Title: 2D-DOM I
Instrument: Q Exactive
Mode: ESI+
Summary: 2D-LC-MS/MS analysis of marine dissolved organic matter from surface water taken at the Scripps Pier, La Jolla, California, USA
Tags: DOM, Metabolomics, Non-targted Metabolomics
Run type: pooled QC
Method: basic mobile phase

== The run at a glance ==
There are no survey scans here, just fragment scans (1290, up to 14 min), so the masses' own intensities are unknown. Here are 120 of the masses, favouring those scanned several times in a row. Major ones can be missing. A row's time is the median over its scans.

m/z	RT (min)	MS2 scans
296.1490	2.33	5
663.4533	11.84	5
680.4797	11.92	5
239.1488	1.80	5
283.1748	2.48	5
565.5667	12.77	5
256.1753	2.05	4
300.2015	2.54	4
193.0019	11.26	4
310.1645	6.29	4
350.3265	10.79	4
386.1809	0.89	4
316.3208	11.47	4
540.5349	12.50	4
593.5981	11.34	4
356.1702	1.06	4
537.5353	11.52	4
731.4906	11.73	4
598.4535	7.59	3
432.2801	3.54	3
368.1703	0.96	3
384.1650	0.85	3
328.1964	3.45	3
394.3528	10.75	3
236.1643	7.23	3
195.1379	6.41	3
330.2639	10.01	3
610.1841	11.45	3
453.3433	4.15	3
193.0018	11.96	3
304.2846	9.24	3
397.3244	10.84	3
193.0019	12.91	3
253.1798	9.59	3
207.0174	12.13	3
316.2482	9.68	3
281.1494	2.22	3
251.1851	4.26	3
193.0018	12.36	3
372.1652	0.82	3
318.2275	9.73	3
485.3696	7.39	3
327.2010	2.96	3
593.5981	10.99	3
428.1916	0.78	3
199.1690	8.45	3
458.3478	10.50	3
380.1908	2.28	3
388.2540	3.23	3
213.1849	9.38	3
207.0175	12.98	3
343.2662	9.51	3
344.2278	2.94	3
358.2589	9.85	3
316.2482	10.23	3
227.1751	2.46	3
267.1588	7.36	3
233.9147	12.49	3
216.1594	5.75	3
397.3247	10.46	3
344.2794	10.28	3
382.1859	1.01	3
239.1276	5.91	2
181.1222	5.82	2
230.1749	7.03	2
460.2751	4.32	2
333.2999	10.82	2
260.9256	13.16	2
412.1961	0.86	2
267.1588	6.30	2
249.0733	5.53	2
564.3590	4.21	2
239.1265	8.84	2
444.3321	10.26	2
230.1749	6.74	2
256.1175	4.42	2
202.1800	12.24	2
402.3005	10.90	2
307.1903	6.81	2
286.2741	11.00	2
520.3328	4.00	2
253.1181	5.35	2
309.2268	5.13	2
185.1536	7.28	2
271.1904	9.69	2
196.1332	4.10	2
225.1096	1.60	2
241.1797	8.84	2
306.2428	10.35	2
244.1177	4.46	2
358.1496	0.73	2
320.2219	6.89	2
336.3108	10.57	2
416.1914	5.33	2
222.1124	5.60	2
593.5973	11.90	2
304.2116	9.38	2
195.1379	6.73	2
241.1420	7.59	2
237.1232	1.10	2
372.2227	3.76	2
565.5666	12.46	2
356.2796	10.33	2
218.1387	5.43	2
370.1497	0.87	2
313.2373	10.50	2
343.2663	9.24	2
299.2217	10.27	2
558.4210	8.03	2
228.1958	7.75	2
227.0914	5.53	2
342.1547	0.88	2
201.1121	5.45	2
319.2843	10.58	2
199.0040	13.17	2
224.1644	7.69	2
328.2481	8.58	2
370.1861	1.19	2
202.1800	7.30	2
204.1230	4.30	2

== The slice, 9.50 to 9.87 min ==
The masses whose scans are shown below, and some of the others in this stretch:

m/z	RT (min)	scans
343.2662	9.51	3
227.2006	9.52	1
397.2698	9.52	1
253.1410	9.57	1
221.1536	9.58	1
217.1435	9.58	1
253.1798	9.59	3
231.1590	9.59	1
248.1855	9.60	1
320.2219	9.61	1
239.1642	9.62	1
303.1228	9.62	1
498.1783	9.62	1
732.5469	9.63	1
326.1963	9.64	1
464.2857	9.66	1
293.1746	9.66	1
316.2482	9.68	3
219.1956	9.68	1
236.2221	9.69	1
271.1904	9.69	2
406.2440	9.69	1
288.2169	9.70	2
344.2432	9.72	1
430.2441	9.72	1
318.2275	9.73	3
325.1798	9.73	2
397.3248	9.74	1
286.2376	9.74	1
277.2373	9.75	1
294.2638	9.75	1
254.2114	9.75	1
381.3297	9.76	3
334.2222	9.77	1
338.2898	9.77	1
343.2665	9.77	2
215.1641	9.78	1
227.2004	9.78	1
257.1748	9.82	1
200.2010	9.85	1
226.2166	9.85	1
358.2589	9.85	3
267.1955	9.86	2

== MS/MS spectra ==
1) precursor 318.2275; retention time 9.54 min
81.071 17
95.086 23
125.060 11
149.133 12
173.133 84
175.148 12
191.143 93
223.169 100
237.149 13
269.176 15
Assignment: Ion formula C16H32NO5+; adduct and structure open. Estimated probability 1.00.
Peak formulas, by exact mass:
269.176 C15H25O4+
237.149 C14H21O3+
223.169 C14H23O2+
191.143 C13H19O+
175.148 C13H19+
173.133 C13H17+
149.133 C11H17+
125.060 C7H9O2+
95.086 C7H11+
81.071 C6H9+

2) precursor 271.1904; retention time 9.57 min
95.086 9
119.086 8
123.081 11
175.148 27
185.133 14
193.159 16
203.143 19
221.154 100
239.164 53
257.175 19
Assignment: Tentatively the lipid FA 14:2;O2 methyl ester (C15H26O4, [M+H]+). Estimated probability 0.53.
Peak formulas, by exact mass:
257.175 C14H25O4+ loss of CH2
239.164 C14H23O3+ loss of CH4O
221.154 C14H21O2+
203.143 C14H19O+
193.159 C13H21O+ loss of C2H6O3
185.133 C14H17+
175.148 C13H19+
123.081 C8H11O+
119.086 C9H11+
95.086 C7H11+

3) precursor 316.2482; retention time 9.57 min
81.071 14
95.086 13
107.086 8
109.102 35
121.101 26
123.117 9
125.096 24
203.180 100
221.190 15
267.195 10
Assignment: Ion C17H34NO4+, likely [M+NH4]+ of C17H30O4; structure open. Estimated probability 0.92.
Peak formulas, by exact mass:
267.195 C16H27O3+
221.190 C15H25O+
203.180 C15H23+
125.096 C8H13O+
123.117 C9H15+
121.101 C9H13+
109.102 C8H13+
107.086 C8H11+
95.086 C7H11+
81.071 C6H9+

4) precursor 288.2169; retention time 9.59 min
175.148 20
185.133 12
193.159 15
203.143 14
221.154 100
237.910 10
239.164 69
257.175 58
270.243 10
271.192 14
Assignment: Elutes with scan 2, and together they fit one molecule, C15H26O4, as [M+H]+ there and [M+NH4]+ here. The ion is then C15H30NO4+.
Peak formulas, by exact mass:
271.192 C15H27O4+ loss of NH3
257.175 C14H25O4+ loss of CH5N
239.164 C14H23O3+
221.154 C14H21O2+
203.143 C14H19O+
193.159 C13H21O+
185.133 C14H17+
175.148 C13H19+

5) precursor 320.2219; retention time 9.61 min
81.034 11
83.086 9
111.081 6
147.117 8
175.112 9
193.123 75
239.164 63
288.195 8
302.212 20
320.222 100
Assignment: Ion formula C19H30NO3+; adduct and structure open. Estimated probability 0.98.
Peak formulas, by exact mass:
320.222 C19H30NO3+ (precursor)
302.212 C19H28NO2+ loss of H2O
239.164 C14H23O3+ loss of C5H7N
193.123 C12H17O2+
175.112 C12H15O+
147.117 C11H15+
111.081 C7H11O+
83.086 C6H11+
81.034 C5H5O+

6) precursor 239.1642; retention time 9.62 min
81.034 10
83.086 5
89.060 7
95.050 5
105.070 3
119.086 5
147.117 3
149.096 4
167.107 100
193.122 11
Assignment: Ion formula C14H23O3+; adduct and structure open. Estimated probability 1.00.
Peak formulas, by exact mass:
193.122 C12H17O2+ loss of C2H6O
167.107 C10H15O2+ loss of C4H8O
119.086 C9H11+
95.050 C6H7O+
83.086 C6H11+
81.034 C5H5O+

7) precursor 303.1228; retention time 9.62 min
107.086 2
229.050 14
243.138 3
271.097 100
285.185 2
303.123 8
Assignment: Ion C17H19O5+; neutral C17H18O5, RDBE 9; structure open.
Peak formulas, by exact mass:
303.123 C17H19O5+ (precursor)
271.097 C16H15O4+ loss of CH4O
229.050 C13H9O4+ loss of C4H10O

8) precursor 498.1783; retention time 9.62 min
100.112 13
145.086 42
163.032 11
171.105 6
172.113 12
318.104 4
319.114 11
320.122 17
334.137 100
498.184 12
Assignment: Fragments with one fitting formula: 172.113 C12H14N+, 145.086 C7H13O3+, 100.112 C6H14N+.

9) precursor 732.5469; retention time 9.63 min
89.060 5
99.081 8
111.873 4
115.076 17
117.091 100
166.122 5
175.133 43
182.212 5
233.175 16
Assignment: [M+NH4]+ of C36H74O13, probably PPG (12), CC(O)COC(C)COC(C)COC(C)COC(C)COC(C)COC(C)COC(C)COC(C)COC(C)COC(C)COC(C)CO. Estimated probability 0.88. Likely class: Organooxygen compounds.
Peak formulas, by exact mass:
233.175 C12H25O4+
175.133 C9H19O3+
166.122 C10H16NO+
117.091 C6H13O2+
115.076 C6H11O2+
99.081 C6H11O+
89.060 C4H9O2+ (piece *COC(C)CO)
Candidates for C36H74O13 [M+NH4]+, with the chance of each:
PPG (12), CC(O)COC(C)COC(C)COC(C)COC(C)COC(C)COC(C)COC(C)COC(C)COC(C)COC(C)COC(C)CO (88%)
something else (12%)

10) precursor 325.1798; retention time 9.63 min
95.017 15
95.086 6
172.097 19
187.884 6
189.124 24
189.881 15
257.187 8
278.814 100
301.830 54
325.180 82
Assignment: Fragments with one fitting formula: 95.086 C7H11+.

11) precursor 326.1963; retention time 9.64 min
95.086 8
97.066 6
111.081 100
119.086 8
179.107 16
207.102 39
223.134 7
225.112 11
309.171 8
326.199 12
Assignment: Ion formula probably C17H28NO5+. Estimated probability 0.88.
Peak formulas, by exact mass:
326.199 C17H28NO5+ (precursor)
225.112 C12H17O4+
223.134 C13H19O3+
207.102 C12H15O3+
179.107 C11H15O2+
119.086 C9H11+
111.081 C7H11O+
97.066 C6H9O+
95.086 C7H11+

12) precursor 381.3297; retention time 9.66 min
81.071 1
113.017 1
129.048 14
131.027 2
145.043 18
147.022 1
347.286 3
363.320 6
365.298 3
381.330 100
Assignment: Losses from the precursor: H2O to 363.320.

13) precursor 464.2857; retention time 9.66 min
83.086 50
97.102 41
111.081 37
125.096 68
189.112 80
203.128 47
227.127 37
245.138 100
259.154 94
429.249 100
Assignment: Ion formula C22H42NO9+; adduct and structure open. Estimated probability 1.00.
Peak formulas, by exact mass:
429.249 C22H37O8+ loss of H2O + NH3
259.154 C13H23O5+
245.138 C12H21O5+
227.127 C12H19O4+
203.128 C10H19O4+
189.112 C9H17O4+
125.096 C8H13O+
111.081 C7H11O+
97.102 C7H13+
83.086 C6H11+

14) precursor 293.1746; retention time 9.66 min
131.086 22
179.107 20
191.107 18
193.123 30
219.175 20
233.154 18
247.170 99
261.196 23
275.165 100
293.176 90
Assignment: Ion C17H25O4+, likely [M+H]+ of C17H24O4; structure open. Estimated probability 0.84.
Peak formulas, by exact mass:
293.176 C17H25O4+ (precursor)
275.165 C17H23O3+ loss of H2O
247.170 C16H23O2+ loss of CH2O2
233.154 C15H21O2+ loss of C2H4O2
219.175 C15H23O+ loss of C2H2O3
193.123 C12H17O2+
191.107 C12H15O2+
179.107 C11H15O2+
131.086 C10H11+

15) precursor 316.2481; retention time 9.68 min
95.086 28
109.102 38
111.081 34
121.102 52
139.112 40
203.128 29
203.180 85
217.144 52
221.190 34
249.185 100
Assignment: Ion formula C17H34NO4+; adduct and structure open. Estimated probability 1.00.
Peak formulas, by exact mass:
249.185 C16H25O2+
221.190 C15H25O+
217.144 C11H21O4+ loss of C6H13N
203.180 C15H23+
203.128 C10H19O4+
139.112 C9H15O+
121.102 C9H13+
111.081 C7H11O+
109.102 C8H13+
95.086 C7H11+

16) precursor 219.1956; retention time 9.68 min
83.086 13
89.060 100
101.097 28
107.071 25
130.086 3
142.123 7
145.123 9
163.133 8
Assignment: Ion formula C12H27O3+; adduct and structure open. Estimated probability 1.00. Likely class: Organooxygen compounds.
Peak formulas, by exact mass:
163.133 C8H19O3+ loss of C4H8
145.123 C8H17O2+ loss of C4H10O
107.071 C4H11O3+
101.097 C6H13O+
83.086 C6H11+

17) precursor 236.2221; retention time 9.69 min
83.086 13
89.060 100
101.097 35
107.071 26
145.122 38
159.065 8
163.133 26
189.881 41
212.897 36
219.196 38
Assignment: [M+NH4]+ of C12H26O3, probably 1-[2-(2-butoxyethoxy)ethoxy]butane, CCCCOCCOCCOCCCC. Estimated probability 0.79. Likely class: Organooxygen compounds.
Peak formulas, by exact mass:
219.196 C12H27O3+ loss of NH3
163.133 C8H19O3+ (piece *OCCOCCOCCCC)
107.071 C4H11O3+
101.097 C6H13O+ (piece *CCOCCCC)
83.086 C6H11+
Candidates for C12H26O3 [M+NH4]+, with the chance of each:
1-[2-(2-butoxyethoxy)ethoxy]butane, CCCCOCCOCCOCCCC (79%)
something else (21%)

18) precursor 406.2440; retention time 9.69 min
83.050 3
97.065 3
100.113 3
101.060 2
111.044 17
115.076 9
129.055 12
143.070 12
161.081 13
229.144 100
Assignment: Ion C19H36NO8+, likely [M+NH4]+ of C19H32O8; structure open. Estimated probability 0.98.
Peak formulas, by exact mass:
229.144 C12H21O4+
161.081 C7H13O4+
143.070 C7H11O3+
129.055 C6H9O3+
115.076 C6H11O2+
111.044 C6H7O2+
Candidates for C19H32O8 [M+NH4]+, with the chance of each:
COC(=O)CCCCC(=O)OCC(C)(C)COC(=O)CCCCC(=O)OC (in silico) (12%)
something else (88%)

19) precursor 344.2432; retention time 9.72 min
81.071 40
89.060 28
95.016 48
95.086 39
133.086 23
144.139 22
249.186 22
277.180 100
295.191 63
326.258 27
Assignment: Ion formula C18H34NO5+; adduct and structure open. Estimated probability 0.99.
Peak formulas, by exact mass:
295.191 C17H27O4+
277.180 C17H25O3+
249.186 C16H25O2+
95.086 C7H11+
81.071 C6H9+

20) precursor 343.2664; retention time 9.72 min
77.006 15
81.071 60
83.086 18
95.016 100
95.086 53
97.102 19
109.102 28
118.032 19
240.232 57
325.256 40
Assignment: Ion C20H39O2S+, likely [M+H]+ of C20H38O2S; structure open. Estimated probability 0.79.
Peak formulas, by exact mass:
325.256 C20H37OS+ loss of H2O
109.102 C8H13+
97.102 C7H13+
95.086 C7H11+
95.016 C2H7O2S+
83.086 C6H11+
81.071 C6H9+
77.006 C2H5OS+

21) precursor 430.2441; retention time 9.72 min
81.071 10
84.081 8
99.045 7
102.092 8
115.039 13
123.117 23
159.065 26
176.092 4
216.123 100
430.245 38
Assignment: [M+H]+ of C21H35NO8, probably COC(=O)CCC(=O)OCCN1C(C)(C)CC(OC(=O)CCC(=O)OC)CC1(C)C. Estimated probability 0.76. Likely class: Carboxylic acids and derivatives.
Peak formulas, by exact mass:
430.245 C21H36NO8+ (precursor)
216.123 C10H18NO4+
176.092 C7H14NO4+
159.065 C7H11O4+ (piece *CCOC(=O)CCC(=O)OC)
123.117 C9H15+
115.039 C5H7O3+ (piece *C(=O)CCC(=O)OC)
102.092 C5H12NO+
99.045 C5H7O2+
84.081 C5H10N+ tetrahydropyridinium (piperidine type)
81.071 C6H9+
Candidates for C21H35NO8 [M+H]+, with the chance of each:
COC(=O)CCC(=O)OCCN1C(C)(C)CC(OC(=O)CCC(=O)OC)CC1(C)C (76%)
something else (24%)

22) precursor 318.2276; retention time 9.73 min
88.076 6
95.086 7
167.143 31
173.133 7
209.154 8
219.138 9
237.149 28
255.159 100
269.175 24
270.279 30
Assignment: Ion C16H32NO5+, likely [M+NH4]+ of C16H28O5; structure open. Estimated probability 0.93.
Peak formulas, by exact mass:
269.175 C15H25O4+
255.159 C14H23O4+
237.149 C14H21O3+
219.138 C14H19O2+
209.154 C13H21O2+
173.133 C13H17+
167.143 C11H19O+
95.086 C7H11+
Candidates for C16H28O5 [M+NH4]+, with the chance of each:
dimethyl 3-oxotetradecanedioate, COC(=O)CCCCCCCCCCC(=O)CC(=O)OC (33%)
something else (67%)

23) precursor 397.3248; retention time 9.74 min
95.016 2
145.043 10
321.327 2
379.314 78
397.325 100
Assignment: Tentative formulas, best first: C23H45N2OS+ 0.45. Losses from the precursor: H2O to 379.314.

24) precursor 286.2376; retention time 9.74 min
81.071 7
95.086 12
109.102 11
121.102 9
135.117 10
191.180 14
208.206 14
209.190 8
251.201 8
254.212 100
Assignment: Ion formula C16H32NO3+; adduct and structure open. Estimated probability 1.00.
Peak formulas, by exact mass:
254.212 C15H28NO2+ loss of CH4O
251.201 C16H27O2+ loss of H2O + NH3
209.190 C14H25O+ loss of C2H7NO2
208.206 C14H26N+ loss of C2H6O3
191.180 C14H23+
135.117 C10H15+
121.102 C9H13+
109.102 C8H13+
95.086 C7H11+
81.071 C6H9+

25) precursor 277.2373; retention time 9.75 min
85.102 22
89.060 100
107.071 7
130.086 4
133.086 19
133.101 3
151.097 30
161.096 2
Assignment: Ion formula C15H33O4+; adduct and structure open. Estimated probability 1.00. Likely class: Organooxygen compounds.
Peak formulas, by exact mass:
151.097 C6H15O4+
107.071 C4H11O3+
85.102 C6H13+

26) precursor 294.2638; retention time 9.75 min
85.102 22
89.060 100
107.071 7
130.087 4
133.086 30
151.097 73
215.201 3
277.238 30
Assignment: Ion C15H36NO4+, likely [M+NH4]+ of C15H32O4; structure open. Estimated probability 0.99. Likely class: Organooxygen compounds.
Peak formulas, by exact mass:
277.238 C15H33O4+ loss of NH3
151.097 C6H15O4+
107.071 C4H11O3+
85.102 C6H13+
Candidates for C15H32O4 [M+NH4]+, with the chance of each:
2-[2-(2-nonoxyethoxy)ethoxy]ethanol, CCCCCCCCCOCCOCCOCCO (45%)
2-[2-[2-(7-methyloctoxy)ethoxy]ethoxy]ethanol, CC(C)CCCCCCOCCOCCOCCO (4%)
something else (51%)

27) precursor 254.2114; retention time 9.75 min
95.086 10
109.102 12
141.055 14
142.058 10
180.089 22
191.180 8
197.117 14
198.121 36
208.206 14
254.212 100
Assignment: Ion formula C15H28NO2+; adduct and structure open. Estimated probability 0.90.
Peak formulas, by exact mass:
254.212 C15H28NO2+ (precursor)
208.206 C14H26N+ loss of CH2O2
191.180 C14H23+ loss of CH5NO2
109.102 C8H13+
95.086 C7H11+

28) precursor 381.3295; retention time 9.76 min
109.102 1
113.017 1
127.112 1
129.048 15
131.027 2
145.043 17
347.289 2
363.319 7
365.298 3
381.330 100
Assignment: Losses from the precursor: H2O to 363.319. Fragments with one fitting formula: 127.112 C8H15O+, 109.102 C8H13+.

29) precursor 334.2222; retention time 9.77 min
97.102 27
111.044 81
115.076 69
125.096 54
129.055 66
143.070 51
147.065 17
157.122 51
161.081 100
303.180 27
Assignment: Ion C16H32NO6+, likely [M+NH4]+ of C16H28O6; structure open. Estimated probability 1.00. Likely class: Fatty Acyls.
Peak formulas, by exact mass:
303.180 C15H27O6+ loss of CH5N
161.081 C7H13O4+
157.122 C9H17O2+
147.065 C6H11O4+
143.070 C7H11O3+
129.055 C6H9O3+
125.096 C8H13O+
115.076 C6H11O2+
111.044 C6H7O2+
97.102 C7H13+

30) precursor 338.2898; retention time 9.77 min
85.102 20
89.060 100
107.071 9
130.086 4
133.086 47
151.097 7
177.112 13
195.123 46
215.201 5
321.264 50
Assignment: Ion C17H40NO5+, likely [M+NH4]+ of C17H36O5; structure open. Estimated probability 1.00. Likely class: Organooxygen compounds.
Peak formulas, by exact mass:
321.264 C17H37O5+ loss of NH3
195.123 C8H19O5+
151.097 C6H15O4+
107.071 C4H11O3+
85.102 C6H13+
Candidates for C17H36O5 [M+NH4]+, with the chance of each:
2-[2-[2-(2-nonoxyethoxy)ethoxy]ethoxy]ethanol, CCCCCCCCCOCCOCCOCCOCCO (34%)
2-[2-[2-[2-(7-methyloctoxy)ethoxy]ethoxy]ethoxy]ethanol, CC(C)CCCCCCOCCOCCOCCOCCO (6%)
something else (60%)

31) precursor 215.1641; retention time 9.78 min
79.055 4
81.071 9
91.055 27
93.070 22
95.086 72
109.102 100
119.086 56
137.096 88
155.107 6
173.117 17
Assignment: Ion formula C12H23O3+; adduct and structure open. Estimated probability 1.00.
Peak formulas, by exact mass:
173.117 C9H17O3+ loss of C3H6
155.107 C9H15O2+ loss of C3H8O
137.096 C9H13O+
119.086 C9H11+
109.102 C8H13+
95.086 C7H11+
93.070 C7H9+
91.055 C7H7+
81.071 C6H9+
79.055 C6H7+

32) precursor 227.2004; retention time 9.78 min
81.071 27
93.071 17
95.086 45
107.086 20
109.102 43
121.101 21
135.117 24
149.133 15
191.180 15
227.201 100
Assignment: Ion C14H27O2+, likely [M+H]+ of C14H26O2; structure open. Estimated probability 0.88.
Peak formulas, by exact mass:
227.201 C14H27O2+ (precursor)
191.180 C14H23+ loss of 2 H2O
149.133 C11H17+
121.101 C9H13+
109.102 C8H13+
107.086 C8H11+
95.086 C7H11+
93.071 C7H9+
81.071 C6H9+
Candidates for C14H26O2 [M+H]+, with the chance of each:
14-hydroxytetradec-9-en-2-one, CC(=O)CCCCCCC=CCCCCO (26%)
something else (74%)

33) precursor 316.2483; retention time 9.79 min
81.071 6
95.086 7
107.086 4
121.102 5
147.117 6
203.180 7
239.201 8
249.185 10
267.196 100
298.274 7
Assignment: Ion C17H34NO4+, likely [M+NH4]+ of C17H30O4; structure open. Estimated probability 0.96.
Peak formulas, by exact mass:
267.196 C16H27O3+
249.185 C16H25O2+
239.201 C15H27O2+ loss of C2H7NO2
203.180 C15H23+
147.117 C11H15+
121.102 C9H13+
107.086 C8H11+
95.086 C7H11+
81.071 C6H9+

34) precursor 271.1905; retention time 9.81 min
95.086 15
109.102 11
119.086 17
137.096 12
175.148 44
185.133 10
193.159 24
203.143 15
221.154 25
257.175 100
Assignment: Tentatively the lipid FA 14:2;O2 methyl ester (C15H26O4, [M+H]+). Estimated probability 0.55.
Peak formulas, by exact mass:
257.175 C14H25O4+ loss of CH2
221.154 C14H21O2+
203.143 C14H19O+
193.159 C13H21O+ loss of C2H6O3
185.133 C14H17+
175.148 C13H19+
137.096 C9H13O+
119.086 C9H11+
109.102 C8H13+
95.086 C7H11+

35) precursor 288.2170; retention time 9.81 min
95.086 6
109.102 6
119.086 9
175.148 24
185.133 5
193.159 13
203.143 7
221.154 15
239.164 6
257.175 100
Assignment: This mass peaks at the same time as that of scan 2, and together they fit one molecule, C15H26O4, as [M+H]+ there and [M+NH4]+ here. That would make the ion C15H30NO4+.
Peak formulas, by exact mass:
257.175 C14H25O4+ loss of CH5N
239.164 C14H23O3+
221.154 C14H21O2+
203.143 C14H19O+
193.159 C13H21O+
185.133 C14H17+
175.148 C13H19+
119.086 C9H11+
109.102 C8H13+
95.086 C7H11+

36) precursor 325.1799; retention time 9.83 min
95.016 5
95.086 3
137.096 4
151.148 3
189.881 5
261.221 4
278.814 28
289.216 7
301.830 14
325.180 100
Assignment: Fragments with one fitting formula: 151.148 C11H19+, 137.096 C9H13O+, 95.086 C7H11+.

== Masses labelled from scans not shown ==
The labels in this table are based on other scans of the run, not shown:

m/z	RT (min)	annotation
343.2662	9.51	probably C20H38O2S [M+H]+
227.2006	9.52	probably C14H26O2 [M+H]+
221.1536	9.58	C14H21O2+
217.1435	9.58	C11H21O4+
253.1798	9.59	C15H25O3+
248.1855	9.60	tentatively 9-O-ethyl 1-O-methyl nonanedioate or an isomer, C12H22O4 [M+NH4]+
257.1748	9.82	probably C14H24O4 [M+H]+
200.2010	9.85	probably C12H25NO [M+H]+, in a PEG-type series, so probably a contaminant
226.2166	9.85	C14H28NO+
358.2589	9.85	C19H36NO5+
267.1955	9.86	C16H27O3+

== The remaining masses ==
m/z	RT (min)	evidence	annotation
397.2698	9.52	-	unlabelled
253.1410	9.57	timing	probably [M+Na]+ of the molecule that gives 248.1855 (tentatively 9-O-ethyl 1-O-methyl nonanedioate or an isomer)
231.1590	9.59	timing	probably [M+H]+ of the molecule that gives 248.1855 (tentatively 9-O-ethyl 1-O-methyl nonanedioate or an isomer)
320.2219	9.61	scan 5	C19H30NO3+
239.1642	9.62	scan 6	C14H23O3+
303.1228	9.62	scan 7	C17H19O5+
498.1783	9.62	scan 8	unlabelled
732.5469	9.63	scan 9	likely PPG (12), C36H74O13 [M+NH4]+, usually a lab contaminant
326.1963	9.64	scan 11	tentatively C17H28NO5+
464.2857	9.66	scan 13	C22H42NO9+
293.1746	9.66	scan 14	probably C17H24O4 [M+H]+
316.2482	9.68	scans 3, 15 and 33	probably C17H30O4 [M+NH4]+
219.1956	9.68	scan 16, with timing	probably [M+H]+ of the molecule that gives 236.2221 (likely 1-[2-(2-butoxyethoxy)ethoxy]butane), usually a lab contaminant
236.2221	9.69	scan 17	likely 1-[2-(2-butoxyethoxy)ethoxy]butane, C12H26O3 [M+NH4]+, usually a lab contaminant
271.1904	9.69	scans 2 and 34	tentatively FA 14:2;O2 methyl ester, C15H26O4 [M+H]+
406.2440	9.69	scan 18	probably C19H32O8 [M+NH4]+
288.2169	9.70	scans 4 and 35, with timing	probably [M+NH4]+ of the molecule that gives 271.1904 (tentatively FA 14:2;O2 methyl ester)
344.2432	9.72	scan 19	C18H34NO5+
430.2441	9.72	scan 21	likely COC(=O)CCC(=O)OCCN1C(C)(C)CC(OC(=O)CCC(=O)OC)CC1(C)C, C21H35NO8 [M+H]+, usually a lab contaminant
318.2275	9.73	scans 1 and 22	probably C16H28O5 [M+NH4]+
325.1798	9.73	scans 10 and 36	unlabelled
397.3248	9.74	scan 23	unlabelled
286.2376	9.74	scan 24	C16H32NO3+
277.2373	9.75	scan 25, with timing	probably [M+H]+ of the molecule that gives 294.2638 (C15H32O4)
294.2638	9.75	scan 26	probably C15H32O4 [M+NH4]+
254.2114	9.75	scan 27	C15H28NO2+
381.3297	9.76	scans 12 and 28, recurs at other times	unlabelled (perhaps background, or a peak's tail)
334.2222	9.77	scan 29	probably C16H28O6 [M+NH4]+
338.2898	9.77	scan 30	probably C17H36O5 [M+NH4]+
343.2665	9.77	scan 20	probably C20H38O2S [M+H]+
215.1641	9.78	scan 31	C12H23O3+
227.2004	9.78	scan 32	probably C14H26O2 [M+H]+

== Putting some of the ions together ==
- At 9.60 min, 3 masses probably come from one molecule, tentatively 9-O-ethyl 1-O-methyl nonanedioate or an isomer (C12H22O4): 248.1855 [M+NH4]+, 231.1590 [M+H]+ and 253.1410 [M+Na]+.
- At 9.69 min, 2 masses probably come from one molecule, likely 1-[2-(2-butoxyethoxy)ethoxy]butane (C12H26O3), usually a lab contaminant: 236.2221 [M+NH4]+ and 219.1956 [M+H]+.
- At 9.69 min, 2 masses probably come from one molecule, tentatively FA 14:2;O2 methyl ester (C15H26O4): 271.1904 [M+H]+ and 288.2169 [M+NH4]+.
- At 9.75 min, 2 masses probably come from one molecule, C15H32O4: 294.2638 [M+NH4]+ and 277.2373 [M+H]+.